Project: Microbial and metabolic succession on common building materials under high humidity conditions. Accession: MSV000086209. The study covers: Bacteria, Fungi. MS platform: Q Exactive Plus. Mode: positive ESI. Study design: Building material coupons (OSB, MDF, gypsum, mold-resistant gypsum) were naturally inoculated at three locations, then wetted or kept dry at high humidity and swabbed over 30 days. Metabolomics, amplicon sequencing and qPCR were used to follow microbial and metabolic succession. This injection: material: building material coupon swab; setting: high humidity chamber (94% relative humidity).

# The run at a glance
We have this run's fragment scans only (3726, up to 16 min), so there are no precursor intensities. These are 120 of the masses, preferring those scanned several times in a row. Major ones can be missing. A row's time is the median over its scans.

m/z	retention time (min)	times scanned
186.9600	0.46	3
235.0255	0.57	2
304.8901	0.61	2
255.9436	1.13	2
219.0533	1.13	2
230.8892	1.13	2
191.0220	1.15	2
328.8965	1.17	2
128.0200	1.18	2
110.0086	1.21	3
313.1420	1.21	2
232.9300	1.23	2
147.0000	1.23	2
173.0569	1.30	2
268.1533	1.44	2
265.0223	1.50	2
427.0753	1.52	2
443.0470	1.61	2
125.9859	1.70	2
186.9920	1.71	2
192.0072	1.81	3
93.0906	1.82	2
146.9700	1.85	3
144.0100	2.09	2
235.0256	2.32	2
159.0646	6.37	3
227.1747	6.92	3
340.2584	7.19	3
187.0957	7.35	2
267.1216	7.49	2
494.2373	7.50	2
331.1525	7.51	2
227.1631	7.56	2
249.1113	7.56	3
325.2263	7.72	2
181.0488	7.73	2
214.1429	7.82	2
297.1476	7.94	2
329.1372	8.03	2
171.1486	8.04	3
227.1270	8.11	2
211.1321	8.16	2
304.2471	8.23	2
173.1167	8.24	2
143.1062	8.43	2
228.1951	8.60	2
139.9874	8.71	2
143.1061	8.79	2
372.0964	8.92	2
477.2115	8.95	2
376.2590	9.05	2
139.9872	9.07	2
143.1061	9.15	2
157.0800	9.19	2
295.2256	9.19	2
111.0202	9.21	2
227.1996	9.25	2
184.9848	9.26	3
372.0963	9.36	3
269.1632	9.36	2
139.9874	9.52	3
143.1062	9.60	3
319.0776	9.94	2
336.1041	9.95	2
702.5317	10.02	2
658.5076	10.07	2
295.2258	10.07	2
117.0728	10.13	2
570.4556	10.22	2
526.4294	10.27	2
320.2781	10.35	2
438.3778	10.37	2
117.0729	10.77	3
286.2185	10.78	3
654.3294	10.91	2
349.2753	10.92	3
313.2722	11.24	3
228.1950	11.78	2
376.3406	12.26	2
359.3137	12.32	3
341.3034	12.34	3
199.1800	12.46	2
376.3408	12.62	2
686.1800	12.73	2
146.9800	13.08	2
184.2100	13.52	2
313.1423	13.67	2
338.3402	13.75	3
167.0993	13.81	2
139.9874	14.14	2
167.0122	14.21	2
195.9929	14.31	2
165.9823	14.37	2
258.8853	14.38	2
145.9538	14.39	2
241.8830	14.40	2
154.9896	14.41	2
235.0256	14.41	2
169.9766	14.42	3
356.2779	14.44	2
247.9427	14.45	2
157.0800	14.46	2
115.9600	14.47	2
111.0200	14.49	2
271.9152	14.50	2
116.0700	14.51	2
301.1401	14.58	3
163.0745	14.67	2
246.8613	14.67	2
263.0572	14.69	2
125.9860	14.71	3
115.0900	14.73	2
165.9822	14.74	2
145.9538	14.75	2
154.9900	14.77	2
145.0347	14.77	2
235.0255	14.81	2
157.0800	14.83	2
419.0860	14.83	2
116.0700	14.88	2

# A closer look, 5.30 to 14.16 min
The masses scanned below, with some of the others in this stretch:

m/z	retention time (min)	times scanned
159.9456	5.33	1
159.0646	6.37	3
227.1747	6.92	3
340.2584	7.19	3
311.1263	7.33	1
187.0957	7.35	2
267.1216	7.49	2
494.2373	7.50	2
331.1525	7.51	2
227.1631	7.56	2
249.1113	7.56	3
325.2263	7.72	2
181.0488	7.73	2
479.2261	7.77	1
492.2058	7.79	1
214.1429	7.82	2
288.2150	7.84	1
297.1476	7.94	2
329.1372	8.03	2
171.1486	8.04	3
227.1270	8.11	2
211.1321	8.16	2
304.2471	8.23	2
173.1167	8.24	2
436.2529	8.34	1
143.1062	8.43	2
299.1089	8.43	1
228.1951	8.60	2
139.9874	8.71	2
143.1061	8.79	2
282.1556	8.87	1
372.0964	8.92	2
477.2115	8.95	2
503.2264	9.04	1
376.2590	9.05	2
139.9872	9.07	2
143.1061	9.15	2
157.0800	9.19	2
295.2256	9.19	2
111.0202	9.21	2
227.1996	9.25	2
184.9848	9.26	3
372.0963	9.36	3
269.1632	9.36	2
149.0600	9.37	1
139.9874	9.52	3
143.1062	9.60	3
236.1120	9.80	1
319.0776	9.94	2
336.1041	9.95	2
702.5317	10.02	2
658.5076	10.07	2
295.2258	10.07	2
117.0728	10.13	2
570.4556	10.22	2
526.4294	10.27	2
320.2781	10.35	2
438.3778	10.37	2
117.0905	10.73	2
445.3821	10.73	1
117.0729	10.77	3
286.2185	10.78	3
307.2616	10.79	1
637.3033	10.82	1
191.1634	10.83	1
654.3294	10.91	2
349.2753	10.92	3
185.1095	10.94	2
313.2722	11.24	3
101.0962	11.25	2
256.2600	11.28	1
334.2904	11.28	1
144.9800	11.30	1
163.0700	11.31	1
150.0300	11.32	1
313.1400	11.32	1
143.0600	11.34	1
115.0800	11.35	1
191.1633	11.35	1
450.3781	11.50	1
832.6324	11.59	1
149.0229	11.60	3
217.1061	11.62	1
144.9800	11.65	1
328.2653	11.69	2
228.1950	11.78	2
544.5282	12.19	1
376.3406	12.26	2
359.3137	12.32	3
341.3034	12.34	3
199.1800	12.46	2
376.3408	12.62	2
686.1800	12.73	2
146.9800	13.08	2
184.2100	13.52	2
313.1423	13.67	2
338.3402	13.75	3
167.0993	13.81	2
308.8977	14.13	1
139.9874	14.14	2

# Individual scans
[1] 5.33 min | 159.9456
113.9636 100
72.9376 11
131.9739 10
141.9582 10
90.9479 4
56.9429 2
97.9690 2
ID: Likely inorganic or metal-containing ion.

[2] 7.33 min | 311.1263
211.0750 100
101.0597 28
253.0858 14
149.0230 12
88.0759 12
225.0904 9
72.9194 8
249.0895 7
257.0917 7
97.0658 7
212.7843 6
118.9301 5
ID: Low-mass fragments fit 88.0759 C4H10NO+. Candidate ion formulas, none certain: C11H23N2O6S+ 0.09.

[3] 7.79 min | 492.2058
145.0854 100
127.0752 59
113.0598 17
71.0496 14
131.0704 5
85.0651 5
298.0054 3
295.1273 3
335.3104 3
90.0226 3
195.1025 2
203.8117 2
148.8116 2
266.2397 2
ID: C21H34NO12+; most likely C21H30O12 as [M+NH4]+. No structure assigned.
Peak assignments: 71.0496 = C4H7O+; 85.0651 = C5H9O+; 113.0598 = C6H9O2+; 127.0752 = C7H11O2+; 131.0704 = C6H11O3+; 145.0854 = C7H13O3+

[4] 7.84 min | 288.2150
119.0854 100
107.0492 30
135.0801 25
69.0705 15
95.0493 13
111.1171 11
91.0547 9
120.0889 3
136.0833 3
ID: Ion formula probably C15H30NO4+.
Peak assignments: 69.0705 = C5H9+; 91.0547 = C7H7+; 95.0493 = C6H7O+; 107.0492 = C7H7O+; 111.1171 = C8H15+ loss of C7H15NO4; 119.0854 = C9H11+; 135.0801 = C9H11O+

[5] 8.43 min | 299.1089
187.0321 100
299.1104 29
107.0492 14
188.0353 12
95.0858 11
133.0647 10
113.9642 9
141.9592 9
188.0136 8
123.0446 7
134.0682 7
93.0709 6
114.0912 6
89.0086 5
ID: Composition C12H20NaO7+; not identified further. This ion alone may not settle the call. Much of the strong signal is not assigned to this ion.

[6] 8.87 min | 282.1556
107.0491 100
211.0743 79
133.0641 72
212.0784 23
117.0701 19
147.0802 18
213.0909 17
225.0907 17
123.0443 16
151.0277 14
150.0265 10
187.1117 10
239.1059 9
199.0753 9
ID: Not annotated.

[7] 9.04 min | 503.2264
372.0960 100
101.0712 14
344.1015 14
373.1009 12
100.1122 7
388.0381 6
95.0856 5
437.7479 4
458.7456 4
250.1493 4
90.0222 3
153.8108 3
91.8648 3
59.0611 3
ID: Low-mass fragments fit 101.0712 C4H9N2O+, 100.1122 C6H14N+.

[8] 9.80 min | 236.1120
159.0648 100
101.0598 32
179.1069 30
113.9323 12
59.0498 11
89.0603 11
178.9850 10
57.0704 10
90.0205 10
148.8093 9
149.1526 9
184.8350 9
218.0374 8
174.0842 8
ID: C9H18NO6+; most likely C9H14O6 as [M+NH4]+. No structure assigned. This scan alone may not settle the call.
Peak assignments: 57.0704 = C4H9+ loss of C5H9NO6; 59.0498 = C3H7O+ loss of C6H11NO5; 89.0603 = C4H9O2+ loss of C5H9NO4; 101.0598 = C5H9O2+ loss of C4H9NO4; 159.0648 = C7H11O4+ loss of C2H7NO2
Structure candidates for C9H14O6 [M+NH4]+, most likely first: 1,1-diacetyloxypropan-2-yl acetate, CC(=O)OC(C)C(OC(C)=O)OC(C)=O, p=0.21; triacetin, CC(=O)OCC(COC(C)=O)OC(C)=O, p=0.20; other, p=0.59

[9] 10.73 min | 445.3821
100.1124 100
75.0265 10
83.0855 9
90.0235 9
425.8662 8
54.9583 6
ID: Low-mass fragments fit 100.1124 C6H14N+, 83.0855 C6H11+.

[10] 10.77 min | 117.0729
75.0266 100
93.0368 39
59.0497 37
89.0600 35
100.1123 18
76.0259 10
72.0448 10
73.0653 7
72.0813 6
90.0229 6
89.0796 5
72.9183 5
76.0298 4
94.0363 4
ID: Losses from the precursor: C3H6 to 75.0266.

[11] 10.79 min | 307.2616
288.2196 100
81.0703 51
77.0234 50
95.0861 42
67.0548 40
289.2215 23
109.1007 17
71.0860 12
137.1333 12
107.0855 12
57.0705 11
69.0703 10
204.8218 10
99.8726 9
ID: Composition C20H35O2+; not identified further.
Peak assignments: 57.0705 = C4H9+; 67.0548 = C5H7+; 69.0703 = C5H9+; 71.0860 = C5H11+; 81.0703 = C6H9+; 95.0861 = C7H11+; 107.0855 = C8H11+; 109.1007 = C8H13+ loss of C12H22O2; 137.1333 = C10H17+ loss of C10H18O2

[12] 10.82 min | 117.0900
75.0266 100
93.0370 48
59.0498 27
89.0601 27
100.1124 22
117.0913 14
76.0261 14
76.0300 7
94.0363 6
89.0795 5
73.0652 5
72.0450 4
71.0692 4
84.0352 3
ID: Composition C6H13O2+; not identified further. This scan alone may not settle the call. Much of the strong signal is not assigned to this ion.

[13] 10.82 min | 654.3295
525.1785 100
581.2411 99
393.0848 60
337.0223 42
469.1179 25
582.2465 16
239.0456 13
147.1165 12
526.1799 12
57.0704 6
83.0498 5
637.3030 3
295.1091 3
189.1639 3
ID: [M+NH4]+ of C33H50O8P2, probably CC(C)(C)c1ccc(OP2(=O)OCC3(CO2)COP(=O)(Oc2ccc(C(C)(C)C)cc2C(C)(C)C)OC3)c(C(C)(C)C)c1.
Peak assignments: 57.0704 = C4H9+ from *C(C)(C)C; 83.0498 = C5H7O+; 147.1165 = C11H15+; 337.0223 = C11H15O8P2+; 393.0848 = C15H23O8P2+; 469.1179 = C21H27O8P2+ loss of C12H27N; 525.1785 = C25H35O8P2+ loss of C8H19N; 581.2411 = C29H43O8P2+ loss of C4H11N
Structure candidates for C33H50O8P2 [M+NH4]+, most likely first: CC(C)(C)c1ccc(OP2(=O)OCC3(CO2)COP(=O)(Oc2ccc(C(C)(C)C)cc2C(C)(C)C)OC3)c(C(C)(C)C)c1, p=0.71; other, p=0.29

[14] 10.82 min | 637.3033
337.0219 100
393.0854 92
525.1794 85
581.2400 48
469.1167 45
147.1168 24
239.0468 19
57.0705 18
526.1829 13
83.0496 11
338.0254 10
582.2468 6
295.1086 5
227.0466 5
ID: Ion formula probably C33H51O8P2+.
Peak assignments: 57.0705 = C4H9+; 83.0496 = C5H7O+; 147.1168 = C11H15+; 227.0466 = C10H12O4P+; 239.0468 = C11H12O4P+; 295.1086 = C15H20O4P+; 393.0854 = C15H23O8P2+; 469.1167 = C21H27O8P2+ loss of C12H24; 525.1794 = C25H35O8P2+ loss of C8H16; 581.2400 = C29H43O8P2+ loss of C4H8
Structure candidates for C33H50O8P2 [M+H]+, most likely first: CC(C)(C)c1ccc(OP2(=O)OCC3(CO2)COP(=O)(Oc2ccc(C(C)(C)C)cc2C(C)(C)C)OC3)c(C(C)(C)C)c1, p=0.47; other, p=0.53

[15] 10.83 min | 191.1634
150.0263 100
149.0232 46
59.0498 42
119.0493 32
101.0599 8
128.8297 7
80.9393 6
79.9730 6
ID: Ion formula probably C10H23O3+. Much of the strong signal is not assigned to this ion.

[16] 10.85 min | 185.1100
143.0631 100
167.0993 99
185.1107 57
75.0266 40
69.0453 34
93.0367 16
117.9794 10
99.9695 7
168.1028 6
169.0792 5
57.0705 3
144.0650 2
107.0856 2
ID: Losses from the precursor: H2O to 167.0993, C3H6 to 143.0631. Low-mass fragments fit 69.0453 C3H5N2+.

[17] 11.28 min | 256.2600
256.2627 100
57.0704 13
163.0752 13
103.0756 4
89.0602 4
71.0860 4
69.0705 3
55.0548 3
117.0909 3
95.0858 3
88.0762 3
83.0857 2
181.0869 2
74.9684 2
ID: C16H34NO+; most likely C16H33NO as [M+H]+. No structure assigned.
Peak assignments: 55.0548 = C4H7+; 57.0704 = C4H9+ loss of C12H25NO; 69.0705 = C5H9+ loss of C11H25NO; 71.0860 = C5H11+ loss of C11H23NO; 83.0857 = C6H11+ loss of C10H23NO; 88.0762 = C4H10NO+ loss of C12H24; 95.0858 = C7H11+; 256.2627 = precursor

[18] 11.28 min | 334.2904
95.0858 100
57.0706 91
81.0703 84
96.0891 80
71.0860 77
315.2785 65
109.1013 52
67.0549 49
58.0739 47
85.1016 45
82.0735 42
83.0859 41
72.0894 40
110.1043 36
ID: Low-mass fragments fit 109.1013 C8H13+, 95.0858 C7H11+, 85.1016 C6H13+, 83.0859 C6H11+, 81.0703 C6H9+, 71.0860 C5H11+, 67.0549 C5H7+, 57.0706 C4H9+.

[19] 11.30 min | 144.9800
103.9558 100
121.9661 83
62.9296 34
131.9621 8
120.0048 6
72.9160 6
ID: Likely inorganic or metal-containing ion.

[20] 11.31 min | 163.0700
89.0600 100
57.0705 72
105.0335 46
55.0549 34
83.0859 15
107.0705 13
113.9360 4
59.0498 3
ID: Low-mass fragments fit 107.0705 C4H11O3+, 89.0600 C4H9O2+. Often a marker: 89.0600 (polyethylene glycol unit); isomers are possible.

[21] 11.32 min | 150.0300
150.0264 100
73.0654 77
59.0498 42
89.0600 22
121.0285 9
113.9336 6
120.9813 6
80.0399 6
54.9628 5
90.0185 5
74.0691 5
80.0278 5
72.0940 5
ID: Low-mass fragments fit 89.0600 C4H9O2+. Often a marker: 89.0600 (polyethylene glycol unit); isomers are possible.

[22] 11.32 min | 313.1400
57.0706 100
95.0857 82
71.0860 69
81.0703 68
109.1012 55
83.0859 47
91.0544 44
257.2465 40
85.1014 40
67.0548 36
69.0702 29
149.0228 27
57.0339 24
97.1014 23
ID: Low-mass fragments fit 109.1012 C8H13+, 97.1014 C7H13+, 95.0857 C7H11+, 91.0544 C7H7+, 85.1014 C6H13+, 83.0859 C6H11+, 81.0703 C6H9+, 71.0860 C5H11+, 69.0702 C5H9+, 67.0548 C5H7+, 57.0706 C4H9+, 57.0339 C3H5O+. Often a marker: 91.0544 (benzyl or tropylium); isomers are possible. Candidate ion formulas, none certain: C12H26O7P+ 0.16.

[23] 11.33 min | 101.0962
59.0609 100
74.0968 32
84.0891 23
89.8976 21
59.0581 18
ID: Ion formula probably C6H13O+. This scan alone may not settle the call. Much of the strong signal is not assigned to this ion.

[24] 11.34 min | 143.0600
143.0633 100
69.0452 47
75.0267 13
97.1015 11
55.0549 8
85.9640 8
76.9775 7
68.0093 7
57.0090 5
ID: Low-mass fragments fit 69.0452 C3H5N2+. Candidate ion formulas, none certain: C9H7N2+ 0.70. Top candidate: [M+H]+ of C9H6N2.

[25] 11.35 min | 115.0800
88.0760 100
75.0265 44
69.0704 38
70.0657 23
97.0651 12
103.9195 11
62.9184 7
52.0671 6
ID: No annotation.

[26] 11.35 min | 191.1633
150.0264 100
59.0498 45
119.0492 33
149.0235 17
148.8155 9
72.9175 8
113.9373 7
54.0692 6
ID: Ion formula probably C10H23O3+. Much of the strong signal is not assigned to this ion.

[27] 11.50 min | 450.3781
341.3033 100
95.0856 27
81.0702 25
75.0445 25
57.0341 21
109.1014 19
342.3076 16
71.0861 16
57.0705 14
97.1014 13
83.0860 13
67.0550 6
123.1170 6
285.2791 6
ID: Tentatively 3-(2,3-Dihydroxypropoxy)-2-hydroxypropyl stearate, CCCCCCCCCCCCCCCCCC(=O)OCC(O)COCC(O)CO or a related isomer (C24H48O6, [M+NH4]+).
Peak assignments: 57.0341 = C3H5O+; 57.0705 = C4H9+; 67.0550 = C5H7+; 71.0861 = C5H11+; 75.0445 = C3H7O2+; 81.0702 = C6H9+; 83.0860 = C6H11+; 95.0856 = C7H11+; 97.1014 = C7H13+; 109.1014 = C8H13+; 123.1170 = C9H15+; 285.2791 = C18H37O2+ loss of C6H15NO4; 341.3033 = C21H41O3+
Structure candidates for C24H48O6 [M+NH4]+, most likely first: 3-(2,3-Dihydroxypropoxy)-2-hydroxypropyl stearate, CCCCCCCCCCCCCCCCCC(=O)OCC(O)COCC(O)CO, p=0.27; CCCCCCCCCCCCCCCCCC(=O)OC(CO)COCC(O)CO, p=0.08; CC(C)CCCCCCCCCCCCCCC(=O)OCC(O)COCC(O)CO, p=0.04; other, p=0.61

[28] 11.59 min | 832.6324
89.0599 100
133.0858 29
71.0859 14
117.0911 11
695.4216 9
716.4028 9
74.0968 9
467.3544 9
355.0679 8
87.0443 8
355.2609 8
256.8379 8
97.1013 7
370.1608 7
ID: Tentatively CCCCCCCCCCCCCCCCOCCOCCOCCOCCOCCOCCOCCOCCOCCOCCOCCOCCOCCO or a related isomer (C42H86O14, [M+NH4]+). Class: Organooxygen compounds.
Peak assignments: 71.0859 = C5H11+; 87.0443 = C4H7O2+; 89.0599 = C4H9O2+; 97.1013 = C7H13+; 117.0911 = C6H13O2+; 133.0858 = C6H13O3+; 355.2609 = C24H35O2+

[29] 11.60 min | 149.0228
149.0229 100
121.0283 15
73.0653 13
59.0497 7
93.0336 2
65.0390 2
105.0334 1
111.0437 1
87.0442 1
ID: Composition C8H5O3+; not identified further.

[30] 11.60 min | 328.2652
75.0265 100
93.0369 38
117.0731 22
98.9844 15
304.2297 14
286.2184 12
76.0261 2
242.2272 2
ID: Losses from the precursor: C3H6 to 286.2184. Candidate ion formulas, none certain: C19H38NOS+ 0.21.

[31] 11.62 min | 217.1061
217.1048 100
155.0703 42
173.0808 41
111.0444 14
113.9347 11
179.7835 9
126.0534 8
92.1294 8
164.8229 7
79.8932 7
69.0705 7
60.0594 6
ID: Ion formula probably C9H14N4NaO+. This scan alone may not settle the call.

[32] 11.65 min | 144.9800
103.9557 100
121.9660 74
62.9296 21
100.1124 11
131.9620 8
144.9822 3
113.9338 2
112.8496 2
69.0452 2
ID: Likely inorganic or metal-containing ion.

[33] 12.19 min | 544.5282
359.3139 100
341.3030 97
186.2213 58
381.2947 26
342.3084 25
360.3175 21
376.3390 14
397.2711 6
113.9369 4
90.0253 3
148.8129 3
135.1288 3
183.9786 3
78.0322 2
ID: Ion formula probably C33H70NO4+.

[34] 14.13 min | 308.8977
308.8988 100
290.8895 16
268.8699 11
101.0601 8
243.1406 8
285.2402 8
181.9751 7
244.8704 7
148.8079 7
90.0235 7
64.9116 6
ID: Likely inorganic or metal-containing ion.

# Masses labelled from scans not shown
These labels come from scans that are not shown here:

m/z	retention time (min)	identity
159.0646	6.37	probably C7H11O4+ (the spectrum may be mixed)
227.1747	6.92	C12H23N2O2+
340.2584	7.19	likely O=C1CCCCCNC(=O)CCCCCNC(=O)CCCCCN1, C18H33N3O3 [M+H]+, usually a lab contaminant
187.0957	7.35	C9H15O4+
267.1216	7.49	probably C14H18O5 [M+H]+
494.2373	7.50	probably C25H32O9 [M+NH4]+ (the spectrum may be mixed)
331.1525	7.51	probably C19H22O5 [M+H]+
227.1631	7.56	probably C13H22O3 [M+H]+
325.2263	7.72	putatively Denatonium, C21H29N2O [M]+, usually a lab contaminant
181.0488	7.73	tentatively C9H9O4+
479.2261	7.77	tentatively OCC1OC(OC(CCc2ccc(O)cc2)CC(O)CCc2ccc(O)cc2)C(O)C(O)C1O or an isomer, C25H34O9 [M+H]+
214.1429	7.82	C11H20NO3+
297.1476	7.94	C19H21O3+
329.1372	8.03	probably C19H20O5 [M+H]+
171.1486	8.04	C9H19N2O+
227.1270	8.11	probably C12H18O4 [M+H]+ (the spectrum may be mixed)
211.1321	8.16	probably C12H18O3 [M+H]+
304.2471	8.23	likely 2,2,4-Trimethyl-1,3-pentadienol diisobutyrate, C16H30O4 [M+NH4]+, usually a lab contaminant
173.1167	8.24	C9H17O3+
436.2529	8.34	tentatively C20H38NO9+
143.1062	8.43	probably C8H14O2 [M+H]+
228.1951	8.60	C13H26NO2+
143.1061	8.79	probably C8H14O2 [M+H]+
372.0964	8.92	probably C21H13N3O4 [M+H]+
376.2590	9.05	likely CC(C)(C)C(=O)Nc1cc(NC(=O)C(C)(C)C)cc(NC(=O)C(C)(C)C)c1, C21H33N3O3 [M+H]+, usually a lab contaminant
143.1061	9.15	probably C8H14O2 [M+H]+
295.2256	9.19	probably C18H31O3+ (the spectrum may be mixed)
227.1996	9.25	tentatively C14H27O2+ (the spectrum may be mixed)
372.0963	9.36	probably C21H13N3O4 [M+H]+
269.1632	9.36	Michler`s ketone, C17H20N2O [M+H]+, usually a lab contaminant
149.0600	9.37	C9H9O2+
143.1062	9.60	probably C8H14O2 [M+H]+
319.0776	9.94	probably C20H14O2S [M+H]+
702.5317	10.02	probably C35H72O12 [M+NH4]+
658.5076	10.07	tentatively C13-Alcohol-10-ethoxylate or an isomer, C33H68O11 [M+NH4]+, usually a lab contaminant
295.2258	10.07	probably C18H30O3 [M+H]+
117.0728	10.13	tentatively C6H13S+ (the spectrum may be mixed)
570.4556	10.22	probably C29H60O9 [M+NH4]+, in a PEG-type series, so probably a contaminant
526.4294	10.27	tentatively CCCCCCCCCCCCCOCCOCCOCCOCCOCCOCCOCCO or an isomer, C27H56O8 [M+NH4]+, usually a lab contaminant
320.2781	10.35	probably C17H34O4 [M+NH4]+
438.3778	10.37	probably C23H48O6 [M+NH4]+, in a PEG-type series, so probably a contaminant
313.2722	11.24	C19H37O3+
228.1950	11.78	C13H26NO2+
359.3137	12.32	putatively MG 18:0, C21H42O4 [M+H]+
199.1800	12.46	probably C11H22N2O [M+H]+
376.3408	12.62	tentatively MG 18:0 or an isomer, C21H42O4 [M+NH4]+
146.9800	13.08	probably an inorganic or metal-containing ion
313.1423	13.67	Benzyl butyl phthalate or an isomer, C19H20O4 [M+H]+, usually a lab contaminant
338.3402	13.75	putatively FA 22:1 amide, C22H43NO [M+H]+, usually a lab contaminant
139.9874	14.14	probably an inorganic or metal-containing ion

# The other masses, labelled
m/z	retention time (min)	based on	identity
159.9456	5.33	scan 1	probably an inorganic or metal-containing ion
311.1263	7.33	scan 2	unlabelled
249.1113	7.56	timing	probably [M+H-H2O]+ of the molecule that gives 267.1216 (C14H18O5)
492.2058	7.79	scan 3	probably C21H30O12 [M+NH4]+
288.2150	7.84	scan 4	tentatively C15H30NO4+
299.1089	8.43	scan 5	probably C12H20NaO7+ (the spectrum may be mixed)
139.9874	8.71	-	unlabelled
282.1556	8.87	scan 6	unlabelled
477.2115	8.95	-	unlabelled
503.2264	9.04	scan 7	unlabelled
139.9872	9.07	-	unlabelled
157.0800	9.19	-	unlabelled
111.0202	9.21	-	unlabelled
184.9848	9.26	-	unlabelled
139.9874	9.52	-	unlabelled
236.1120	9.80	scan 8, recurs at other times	probably C9H14O6 [M+NH4]+ (perhaps background, or a peak's tail)
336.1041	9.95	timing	probably [M+NH4]+ of the molecule that gives 319.0776 (C20H14O2S)
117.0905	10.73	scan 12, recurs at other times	probably C6H13O2+ (the spectrum may be mixed) (perhaps background, or a peak's tail)
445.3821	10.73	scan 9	unlabelled
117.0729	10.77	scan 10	unlabelled
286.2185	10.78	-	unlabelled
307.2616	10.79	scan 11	C20H35O2+
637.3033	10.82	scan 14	tentatively C33H51O8P2+
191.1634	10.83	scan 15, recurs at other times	tentatively C10H23O3+ (the spectrum may be mixed) (perhaps background, or a peak's tail)
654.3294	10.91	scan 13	likely CC(C)(C)c1ccc(OP2(=O)OCC3(CO2)COP(=O)(Oc2ccc(C(C)(C)C)cc2C(C)(C)C)OC3)c(C(C)(C)C)c1, C33H50O8P2 [M+NH4]+, usually a lab contaminant
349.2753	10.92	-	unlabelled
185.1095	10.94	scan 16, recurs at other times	unlabelled (perhaps background, or a peak's tail)
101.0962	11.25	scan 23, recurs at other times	tentatively C6H13O+ (the spectrum may be mixed) (perhaps background, or a peak's tail)
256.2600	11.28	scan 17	probably C16H33NO [M+H]+
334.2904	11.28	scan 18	unlabelled
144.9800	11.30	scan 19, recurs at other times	probably an inorganic or metal-containing ion (perhaps background, or a peak's tail)
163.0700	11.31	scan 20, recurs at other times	unlabelled (perhaps background, or a peak's tail)
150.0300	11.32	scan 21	unlabelled
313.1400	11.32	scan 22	unlabelled
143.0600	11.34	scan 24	unlabelled
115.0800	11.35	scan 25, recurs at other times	unlabelled (perhaps background, or a peak's tail)
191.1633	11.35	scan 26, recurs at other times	tentatively C10H23O3+ (the spectrum may be mixed) (perhaps background, or a peak's tail)
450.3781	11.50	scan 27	tentatively 3-(2,3-Dihydroxypropoxy)-2-hydroxypropyl stearate or an isomer, C24H48O6 [M+NH4]+, usually a lab contaminant
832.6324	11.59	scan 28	tentatively CCCCCCCCCCCCCCCCOCCOCCOCCOCCOCCOCCOCCOCCOCCOCCOCCOCCOCCO or an isomer, C42H86O14 [M+NH4]+, usually a lab contaminant
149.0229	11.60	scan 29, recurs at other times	probably C8H5O3+ (perhaps background, or a peak's tail)
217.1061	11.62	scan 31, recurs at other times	tentatively C9H14N4NaO+ (perhaps background, or a peak's tail)
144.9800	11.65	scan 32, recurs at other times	probably an inorganic or metal-containing ion (perhaps background, or a peak's tail)
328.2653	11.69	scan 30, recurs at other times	unlabelled (perhaps background, or a peak's tail)
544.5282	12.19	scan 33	tentatively C33H70NO4+
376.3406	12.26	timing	probably [M+NH4]+ of the molecule that gives 359.3137 (putatively MG 18:0)
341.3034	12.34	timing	probably [M+H-H2O]+ of the molecule that gives 359.3137 (putatively MG 18:0)
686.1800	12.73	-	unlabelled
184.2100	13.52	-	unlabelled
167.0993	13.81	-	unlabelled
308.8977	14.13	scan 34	probably an inorganic or metal-containing ion

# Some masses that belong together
- At 7.49 min, 2 masses probably come from one molecule, C14H18O5: 267.1216 [M+H]+ and 249.1113 [M+H-H2O]+.
- At 9.94 min, 2 masses probably come from one molecule, C20H14O2S: 319.0776 [M+H]+ and 336.1041 [M+NH4]+.
- At 12.32 min, 3 masses probably come from one molecule, putatively MG 18:0 (C21H42O4): 359.3137 [M+H]+, 376.3406 [M+NH4]+ and 341.3034 [M+H-H2O]+.